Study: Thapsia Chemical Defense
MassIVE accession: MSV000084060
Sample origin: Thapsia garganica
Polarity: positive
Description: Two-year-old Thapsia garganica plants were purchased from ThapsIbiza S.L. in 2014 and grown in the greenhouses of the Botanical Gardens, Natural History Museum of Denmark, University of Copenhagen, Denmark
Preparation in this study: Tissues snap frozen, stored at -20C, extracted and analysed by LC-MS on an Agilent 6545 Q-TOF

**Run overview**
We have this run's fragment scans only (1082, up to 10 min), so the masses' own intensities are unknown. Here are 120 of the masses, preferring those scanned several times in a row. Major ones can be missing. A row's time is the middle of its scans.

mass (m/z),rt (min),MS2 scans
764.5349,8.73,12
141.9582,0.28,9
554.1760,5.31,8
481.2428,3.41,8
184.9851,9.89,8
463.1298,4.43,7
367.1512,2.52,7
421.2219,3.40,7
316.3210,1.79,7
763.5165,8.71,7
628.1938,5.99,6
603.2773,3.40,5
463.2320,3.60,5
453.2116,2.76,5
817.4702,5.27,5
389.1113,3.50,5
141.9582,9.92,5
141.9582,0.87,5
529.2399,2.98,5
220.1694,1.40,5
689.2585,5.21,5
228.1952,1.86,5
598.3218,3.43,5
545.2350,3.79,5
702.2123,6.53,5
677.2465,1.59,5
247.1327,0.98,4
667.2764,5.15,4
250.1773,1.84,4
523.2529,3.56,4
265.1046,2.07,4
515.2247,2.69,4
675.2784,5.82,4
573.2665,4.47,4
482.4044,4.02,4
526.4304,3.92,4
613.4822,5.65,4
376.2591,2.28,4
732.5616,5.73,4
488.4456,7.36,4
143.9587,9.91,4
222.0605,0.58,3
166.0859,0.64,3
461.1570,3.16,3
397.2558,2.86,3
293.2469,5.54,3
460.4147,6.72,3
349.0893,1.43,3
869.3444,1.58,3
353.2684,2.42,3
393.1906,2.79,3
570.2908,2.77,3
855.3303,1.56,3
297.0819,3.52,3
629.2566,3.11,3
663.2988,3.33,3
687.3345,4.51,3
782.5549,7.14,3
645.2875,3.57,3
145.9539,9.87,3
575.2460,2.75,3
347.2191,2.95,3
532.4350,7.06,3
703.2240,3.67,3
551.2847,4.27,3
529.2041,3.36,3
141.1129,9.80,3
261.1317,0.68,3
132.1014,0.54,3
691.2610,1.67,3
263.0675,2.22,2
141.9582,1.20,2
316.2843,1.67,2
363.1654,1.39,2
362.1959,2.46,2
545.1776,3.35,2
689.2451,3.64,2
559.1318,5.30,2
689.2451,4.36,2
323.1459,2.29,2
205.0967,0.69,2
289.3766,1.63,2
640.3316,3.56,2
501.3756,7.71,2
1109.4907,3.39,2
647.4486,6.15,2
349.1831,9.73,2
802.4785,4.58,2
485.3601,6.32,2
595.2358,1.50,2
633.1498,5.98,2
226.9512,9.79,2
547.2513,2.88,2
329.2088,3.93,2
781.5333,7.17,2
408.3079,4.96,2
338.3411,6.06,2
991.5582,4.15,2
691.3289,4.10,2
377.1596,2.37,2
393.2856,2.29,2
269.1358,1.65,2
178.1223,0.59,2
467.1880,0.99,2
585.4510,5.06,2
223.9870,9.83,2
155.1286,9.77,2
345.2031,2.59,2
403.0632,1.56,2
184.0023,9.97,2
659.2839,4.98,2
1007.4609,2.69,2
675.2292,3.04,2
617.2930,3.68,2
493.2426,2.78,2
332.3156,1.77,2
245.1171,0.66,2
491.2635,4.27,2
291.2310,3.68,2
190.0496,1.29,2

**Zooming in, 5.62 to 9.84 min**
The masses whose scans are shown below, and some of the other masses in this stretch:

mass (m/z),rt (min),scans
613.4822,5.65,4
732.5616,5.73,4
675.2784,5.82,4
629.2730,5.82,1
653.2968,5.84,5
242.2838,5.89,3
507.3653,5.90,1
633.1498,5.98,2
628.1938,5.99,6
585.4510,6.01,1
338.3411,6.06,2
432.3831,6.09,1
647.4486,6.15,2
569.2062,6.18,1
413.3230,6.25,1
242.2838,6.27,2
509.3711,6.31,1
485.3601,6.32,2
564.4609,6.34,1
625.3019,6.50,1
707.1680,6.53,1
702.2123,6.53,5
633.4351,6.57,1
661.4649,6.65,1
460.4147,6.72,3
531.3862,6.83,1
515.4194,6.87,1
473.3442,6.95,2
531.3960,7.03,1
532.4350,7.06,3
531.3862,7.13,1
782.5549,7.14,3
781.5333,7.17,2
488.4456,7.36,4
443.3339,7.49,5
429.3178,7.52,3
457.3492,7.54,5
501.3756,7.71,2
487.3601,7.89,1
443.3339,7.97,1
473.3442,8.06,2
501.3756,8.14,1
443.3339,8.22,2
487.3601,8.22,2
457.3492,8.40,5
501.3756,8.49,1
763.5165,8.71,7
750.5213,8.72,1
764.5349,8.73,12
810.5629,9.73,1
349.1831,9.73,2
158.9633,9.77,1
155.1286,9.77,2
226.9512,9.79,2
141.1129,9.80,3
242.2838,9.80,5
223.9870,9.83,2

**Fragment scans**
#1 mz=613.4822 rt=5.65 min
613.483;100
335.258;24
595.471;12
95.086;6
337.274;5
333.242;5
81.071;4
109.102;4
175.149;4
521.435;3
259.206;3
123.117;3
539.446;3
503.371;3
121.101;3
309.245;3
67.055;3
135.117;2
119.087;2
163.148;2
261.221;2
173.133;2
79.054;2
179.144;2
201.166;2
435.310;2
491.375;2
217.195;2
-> Ion formula probably C39H65O5+.
Peak assignments:
67.055: C5H7+
79.054: C6H7+
81.071: C6H9+
95.086: C7H11+
109.102: C8H13+
121.101: C9H13+
123.117: C9H15+
135.117: C10H15+
163.148: C12H19+
173.133: C13H17+
179.144: C12H19O+
217.195: C16H25+
259.206: C18H27O+
261.221: C18H29O+
333.242: C21H33O3+
335.258: C21H35O3+
337.274: C21H37O3+
435.310: C26H43O5+
491.375: C30H51O5+
503.371: C31H51O5+
521.435: C36H57O2+
539.446: C36H59O3+
595.471: C39H63O4+
613.483: C39H65O5+ (precursor)

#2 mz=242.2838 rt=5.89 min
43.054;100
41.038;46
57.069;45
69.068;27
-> Ion formula C16H36N+; adduct and structure open. Likely class: Organonitrogen compounds.
Peak assignments:
41.038: C3H5+
43.054: C3H7+
57.069: C4H9+

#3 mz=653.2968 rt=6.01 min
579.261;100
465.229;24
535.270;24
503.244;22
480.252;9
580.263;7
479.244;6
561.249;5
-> Likely formula C37H40N4O7 ([M+H]+, ion C37H41N4O7+). Likely class: Tetrapyrroles and derivatives.
Peak assignments:
480.252: C32H34NO3+
561.249: C34H33N4O4+
579.261: C34H35N4O5+
Chance of each structure for C37H40N4O7 [M+H]+:
C=Cc1c(C)c2cc3nc(c4c5nc(cc6[nH]c(cc1[nH]2)c(C)c6CC)C(C)=C5C(=O)OC4(OC)C(=O)OC)C(CCC(=O)OC)C3C: 26%
C=Cc1c2[nH]c(c1C)C=C1N=C(C(=C(O)C(=O)OC)C3=NC(=CC4=NC(=C2)C(C)=C4CC)C(C)=C3C(=O)OC)C(CCC(=O)OC)C1C: 24%
CCC1=C(C=O)c2cc3[nH]c(cc4nc(c5c6[nH]c(cc1n2)c(C)c6C(=O)C5(OC)C(=O)OC)C(CCC(=O)OC)C4C)c(C)c3CC (in silico): 3%
not listed: 47%

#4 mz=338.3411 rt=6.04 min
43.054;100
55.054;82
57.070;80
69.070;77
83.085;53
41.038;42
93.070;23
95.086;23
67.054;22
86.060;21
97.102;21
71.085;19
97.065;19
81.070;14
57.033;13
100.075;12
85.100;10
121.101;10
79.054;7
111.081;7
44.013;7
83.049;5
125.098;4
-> [M+H]+ of C22H43NO. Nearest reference: FA 22:1 amide; the fit is partial. Belongs to fatty acid amide.
Peak assignments:
41.038: C3H5+
43.054: C3H7+
55.054: C4H7+
57.033: C3H5O+
57.070: C4H9+
67.054: C5H7+
69.070: C5H9+
71.085: C5H11+
81.070: C6H9+
83.049: C5H7O+
83.085: C6H11+
85.100: C6H13+
86.060: C4H8NO+
93.070: C7H9+
95.086: C7H11+
97.065: C6H9O+
97.102: C7H13+
100.075: C5H10NO+
111.081: C7H11O+
121.101: C9H13+

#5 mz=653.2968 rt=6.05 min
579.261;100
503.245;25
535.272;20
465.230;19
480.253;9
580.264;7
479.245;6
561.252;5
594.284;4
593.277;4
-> Likely formula C37H40N4O7 ([M+H]+, ion C37H41N4O7+). Likely class: Tetrapyrroles and derivatives.
Peak assignments:
480.253: C32H34NO3+
535.272: C33H35N4O3+
561.252: C34H33N4O4+
579.261: C34H35N4O5+
593.277: C35H37N4O5+
Chance of each structure for C37H40N4O7 [M+H]+:
C=Cc1c(C)c2cc3nc(c4c5nc(cc6[nH]c(cc1[nH]2)c(C)c6CC)C(C)=C5C(=O)OC4(OC)C(=O)OC)C(CCC(=O)OC)C3C: 26%
C=Cc1c2[nH]c(c1C)C=C1N=C(C(=C(O)C(=O)OC)C3=NC(=CC4=NC(=C2)C(C)=C4CC)C(C)=C3C(=O)OC)C(CCC(=O)OC)C1C: 24%
CCC1=C(C=O)c2cc3[nH]c(cc4nc(c5c6[nH]c(cc1n2)c(C)c6C(=O)C5(OC)C(=O)OC)C(CCC(=O)OC)C4C)c(C)c3CC (in silico): 3%
not listed: 47%

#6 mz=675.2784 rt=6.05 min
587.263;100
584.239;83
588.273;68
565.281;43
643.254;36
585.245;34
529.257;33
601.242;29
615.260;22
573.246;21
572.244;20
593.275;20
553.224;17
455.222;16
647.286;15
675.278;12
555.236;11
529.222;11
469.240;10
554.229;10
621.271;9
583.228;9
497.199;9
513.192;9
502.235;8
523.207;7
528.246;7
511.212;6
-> Appears at about the same time as scan 3, and the two masses fit one molecule, C37H40N4O7, as [M+H]+ there and [M+Na]+ here. So this ion is probably C37H40N4NaO7+.
Peak assignments:
588.273: C36H39NNaO5+
643.254: C36H36N4NaO6+
647.286: C36H40N4NaO6+
675.278: C37H40N4NaO7+ (precursor)
Chance of each structure for C37H40N4O7 [M+Na]+:
C=Cc1c(C)c2cc3nc(c4c5nc(cc6[nH]c(cc1[nH]2)c(C)c6CC)C(C)=C5C(=O)OC4(OC)C(=O)OC)C(CCC(=O)OC)C3C: 15%
C=Cc1c(C)c2cc3nc(c(C(=O)C(=O)OC)c4nc(cc5[nH]c(cc1[nH]2)c(C)c5CC)C(C)=C4C(=O)OC)C(CCC(=O)OC)C3C (in silico): 4%
not listed: 81%

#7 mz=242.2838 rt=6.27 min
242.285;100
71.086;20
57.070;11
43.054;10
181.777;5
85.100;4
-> Ion formula C16H36N+; adduct and structure open. Likely class: Organonitrogen compounds.
Peak assignments:
43.054: C3H7+
57.070: C4H9+
71.086: C5H11+
85.100: C6H13+
242.285: C16H36N+ (precursor)

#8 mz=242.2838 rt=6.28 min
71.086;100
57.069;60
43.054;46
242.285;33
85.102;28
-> Ion formula C16H36N+; adduct and structure open. Likely class: Organonitrogen compounds.
Peak assignments:
43.054: C3H7+
57.069: C4H9+
71.086: C5H11+
85.102: C6H13+
242.285: C16H36N+ (precursor)

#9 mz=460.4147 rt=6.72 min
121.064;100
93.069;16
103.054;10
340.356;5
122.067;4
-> Neutral formula C30H53NO2 ([M+H]+); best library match N-Docosanoyltyramine, SMILES CCCCCCCCCCCCCCCCCCCCCC(=O)NCCc1ccc(O)cc1. Chain isomers are possible. (Benzenoids > Phenols).
Peak assignments:
93.069: C7H9+
103.054: C8H7+
121.064: C8H9O+
340.356: C22H46NO+

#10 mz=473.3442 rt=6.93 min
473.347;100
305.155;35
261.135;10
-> Likely formula C24H50O7 ([M+Na]+, ion C24H50NaO7+). Likely class: Organooxygen compounds.
Peak assignments:
305.155: C12H26NaO7+
473.347: C24H50NaO7+ (precursor)
Chance of each structure for C24H50O7 [M+Na]+:
Hexaethylene glycol monododecyl ether, CCCCCCCCCCCCOCCOCCOCCOCCOCCOCCO: 28%
CC(C)CC(C)CC(CC(C)C)OCCOCCOCCOCCOCCOCCO: 10%
CCCCCCCCCCC(C)OCCOCCOCCOCCOCCOCCO (in silico): 3%
not listed: 59%

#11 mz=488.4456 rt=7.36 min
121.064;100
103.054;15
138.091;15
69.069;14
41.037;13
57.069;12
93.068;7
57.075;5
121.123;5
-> Formula C32H57NO2, ion [M+H]+. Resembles N-Tetracosanoyltyramine (CCCCCCCCCCCCCCCCCCCCCCCC(=O)NCCc1ccc(O)cc1) but not peak for peak; possibly an isomer. Chain, branch and double-bond positions are not determined. Compound class: Benzenoids / Phenols.
Peak assignments:
57.069: C4H9+
103.054: C8H7+
121.064: C8H9O+
138.091: C8H12NO+

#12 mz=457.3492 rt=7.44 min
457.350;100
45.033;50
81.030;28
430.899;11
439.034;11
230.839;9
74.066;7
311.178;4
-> Ion formula probably C24H50NaO6+. This scan alone may not settle the call.
Peak assignments:
45.033: C2H5O+
81.030: C3H6NaO+
457.350: C24H50NaO6+ (precursor)
Chance of each structure for C24H50O6 [M+Na]+:
CCCCCCCCCCCCCCOCCOCCOCCOCCOCCO: 25%
not listed: 75%

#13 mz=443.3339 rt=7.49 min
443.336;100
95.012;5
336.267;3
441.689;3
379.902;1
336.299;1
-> Ion formula probably C23H48NaO6+. This scan alone may not settle the call.

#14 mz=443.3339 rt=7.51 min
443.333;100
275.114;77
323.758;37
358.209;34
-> Ion formula probably C23H48NaO6+. This scan alone may not settle the call. Much of the strong signal is not assigned to this ion.

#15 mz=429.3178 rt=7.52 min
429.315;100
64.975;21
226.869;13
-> Ion formula probably C22H46NaO6+. This scan alone may not settle the call.

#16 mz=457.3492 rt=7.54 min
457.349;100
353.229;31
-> Ion formula probably C24H50NaO6+. This scan alone may not settle the call.

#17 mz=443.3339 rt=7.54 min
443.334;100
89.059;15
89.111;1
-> Ion formula probably C23H48NaO6+. This scan alone may not settle the call.

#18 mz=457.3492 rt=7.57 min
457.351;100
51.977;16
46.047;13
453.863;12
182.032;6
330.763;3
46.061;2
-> Ion formula C24H50NaO6+; adduct and structure open. This scan alone may not settle the call.

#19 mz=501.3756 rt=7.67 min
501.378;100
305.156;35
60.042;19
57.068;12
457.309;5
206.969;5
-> Ion formula probably C26H54NaO7+. This scan alone may not settle the call.

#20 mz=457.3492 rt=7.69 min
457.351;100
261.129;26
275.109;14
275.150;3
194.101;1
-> [M+Na]+ of C24H50O6; probably CCCCCCCCCCCCCCOCCOCCOCCOCCOCCO or a near isomer. Likely class: Organooxygen compounds.
Peak assignments:
261.129: C10H22NaO6+
457.351: C24H50NaO6+ (precursor)

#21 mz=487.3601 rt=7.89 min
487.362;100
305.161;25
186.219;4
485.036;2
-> Ion formula probably C25H52NaO7+. This scan alone may not settle the call.

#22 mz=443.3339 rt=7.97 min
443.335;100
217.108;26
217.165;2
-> Ion formula probably C23H48NaO6+. This scan alone may not settle the call.

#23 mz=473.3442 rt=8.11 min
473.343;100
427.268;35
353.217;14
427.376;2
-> Ion formula probably C24H50NaO7+. This scan alone may not settle the call.

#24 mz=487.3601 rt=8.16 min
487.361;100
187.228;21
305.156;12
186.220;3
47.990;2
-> Ion formula probably C25H52NaO7+. This scan alone may not settle the call.

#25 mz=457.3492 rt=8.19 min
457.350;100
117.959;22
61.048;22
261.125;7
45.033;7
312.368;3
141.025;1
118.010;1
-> Ion formula probably C24H50NaO6+. This scan alone may not settle the call.

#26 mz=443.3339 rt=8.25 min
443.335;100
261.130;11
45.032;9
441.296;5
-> Ion formula probably C23H48NaO6+. This scan alone may not settle the call.

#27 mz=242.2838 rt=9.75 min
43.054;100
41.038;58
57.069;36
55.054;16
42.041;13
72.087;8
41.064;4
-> Ion formula C16H36N+; adduct and structure open. Likely class: Organonitrogen compounds.
Peak assignments:
41.038: C3H5+
43.054: C3H7+
55.054: C4H7+
57.069: C4H9+

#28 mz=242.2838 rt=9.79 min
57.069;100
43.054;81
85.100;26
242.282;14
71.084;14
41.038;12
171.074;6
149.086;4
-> Ion formula C16H36N+; adduct and structure open. Likely class: Organonitrogen compounds.
Peak assignments:
41.038: C3H5+
43.054: C3H7+
57.069: C4H9+
71.084: C5H11+
85.100: C6H13+
242.282: C16H36N+ (precursor)

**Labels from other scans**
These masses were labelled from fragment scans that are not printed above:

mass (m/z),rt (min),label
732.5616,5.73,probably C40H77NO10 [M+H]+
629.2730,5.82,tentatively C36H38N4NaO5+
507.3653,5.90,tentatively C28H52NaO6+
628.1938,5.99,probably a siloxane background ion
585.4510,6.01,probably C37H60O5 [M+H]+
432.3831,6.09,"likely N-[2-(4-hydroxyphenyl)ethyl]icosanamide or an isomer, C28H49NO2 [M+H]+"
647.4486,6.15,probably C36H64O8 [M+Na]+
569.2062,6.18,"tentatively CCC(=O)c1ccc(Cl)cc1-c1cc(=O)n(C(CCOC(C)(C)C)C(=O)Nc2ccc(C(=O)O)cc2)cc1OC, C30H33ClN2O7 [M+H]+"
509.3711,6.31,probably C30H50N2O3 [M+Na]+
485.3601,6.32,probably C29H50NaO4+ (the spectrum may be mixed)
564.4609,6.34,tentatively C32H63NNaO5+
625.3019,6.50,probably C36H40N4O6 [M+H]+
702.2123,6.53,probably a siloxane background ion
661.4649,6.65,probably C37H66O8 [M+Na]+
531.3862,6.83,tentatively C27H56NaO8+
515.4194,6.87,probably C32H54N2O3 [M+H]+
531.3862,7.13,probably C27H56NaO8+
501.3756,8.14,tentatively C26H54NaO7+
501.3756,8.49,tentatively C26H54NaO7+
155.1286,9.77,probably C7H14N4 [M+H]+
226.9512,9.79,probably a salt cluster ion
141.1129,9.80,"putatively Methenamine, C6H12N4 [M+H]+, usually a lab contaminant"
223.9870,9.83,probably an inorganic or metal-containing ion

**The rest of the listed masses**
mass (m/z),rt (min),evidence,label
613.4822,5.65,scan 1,tentatively C39H65O5+
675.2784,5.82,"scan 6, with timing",probably [M+Na]+ of the molecule that gives 653.2968 (C37H40N4O7)
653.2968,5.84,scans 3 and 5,probably C37H40N4O7 [M+H]+
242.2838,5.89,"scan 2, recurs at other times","C16H36N+ (perhaps background, or a peak's tail)"
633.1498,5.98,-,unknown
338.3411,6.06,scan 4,"tentatively FA 22:1 amide or an isomer, C22H43NO [M+H]+, usually a lab contaminant"
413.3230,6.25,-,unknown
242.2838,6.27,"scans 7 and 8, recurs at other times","C16H36N+ (perhaps background, or a peak's tail)"
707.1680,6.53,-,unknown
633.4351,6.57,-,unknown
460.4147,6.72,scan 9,"putatively N-Docosanoyltyramine or an isomer, C30H53NO2 [M+H]+"
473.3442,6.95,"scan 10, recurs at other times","probably C24H50O7 [M+Na]+ (perhaps background, or a peak's tail)"
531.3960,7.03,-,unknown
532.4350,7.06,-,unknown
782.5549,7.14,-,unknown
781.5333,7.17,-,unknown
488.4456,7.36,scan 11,"tentatively N-Tetracosanoyltyramine or an isomer, C32H57NO2 [M+H]+"
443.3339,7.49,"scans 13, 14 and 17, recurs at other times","tentatively C23H48NaO6+ (perhaps background, or a peak's tail)"
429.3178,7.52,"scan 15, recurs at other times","tentatively C22H46NaO6+ (perhaps background, or a peak's tail)"
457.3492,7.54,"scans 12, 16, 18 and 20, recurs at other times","likely CCCCCCCCCCCCCCOCCOCCOCCOCCOCCO or an isomer, C24H50O6 [M+Na]+, usually a lab contaminant (perhaps background, or a peak's tail)"
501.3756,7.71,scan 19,tentatively C26H54NaO7+
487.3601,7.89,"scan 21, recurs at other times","tentatively C25H52NaO7+ (perhaps background, or a peak's tail)"
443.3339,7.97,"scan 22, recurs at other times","tentatively C23H48NaO6+ (perhaps background, or a peak's tail)"
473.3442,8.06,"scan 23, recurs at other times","tentatively C24H50NaO7+ (perhaps background, or a peak's tail)"
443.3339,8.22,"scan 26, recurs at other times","tentatively C23H48NaO6+ (perhaps background, or a peak's tail)"
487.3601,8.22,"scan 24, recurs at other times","tentatively C25H52NaO7+ (perhaps background, or a peak's tail)"
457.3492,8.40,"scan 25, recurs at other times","tentatively C24H50NaO6+ (perhaps background, or a peak's tail)"
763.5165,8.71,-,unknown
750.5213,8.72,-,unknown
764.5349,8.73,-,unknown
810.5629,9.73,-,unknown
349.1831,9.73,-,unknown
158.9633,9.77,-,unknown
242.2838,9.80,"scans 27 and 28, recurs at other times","C16H36N+ (perhaps background, or a peak's tail)"

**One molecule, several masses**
- At 5.84 min, 2 masses probably come from one molecule, C37H40N4O7: 653.2968 [M+H]+ and 675.2784 [M+Na]+.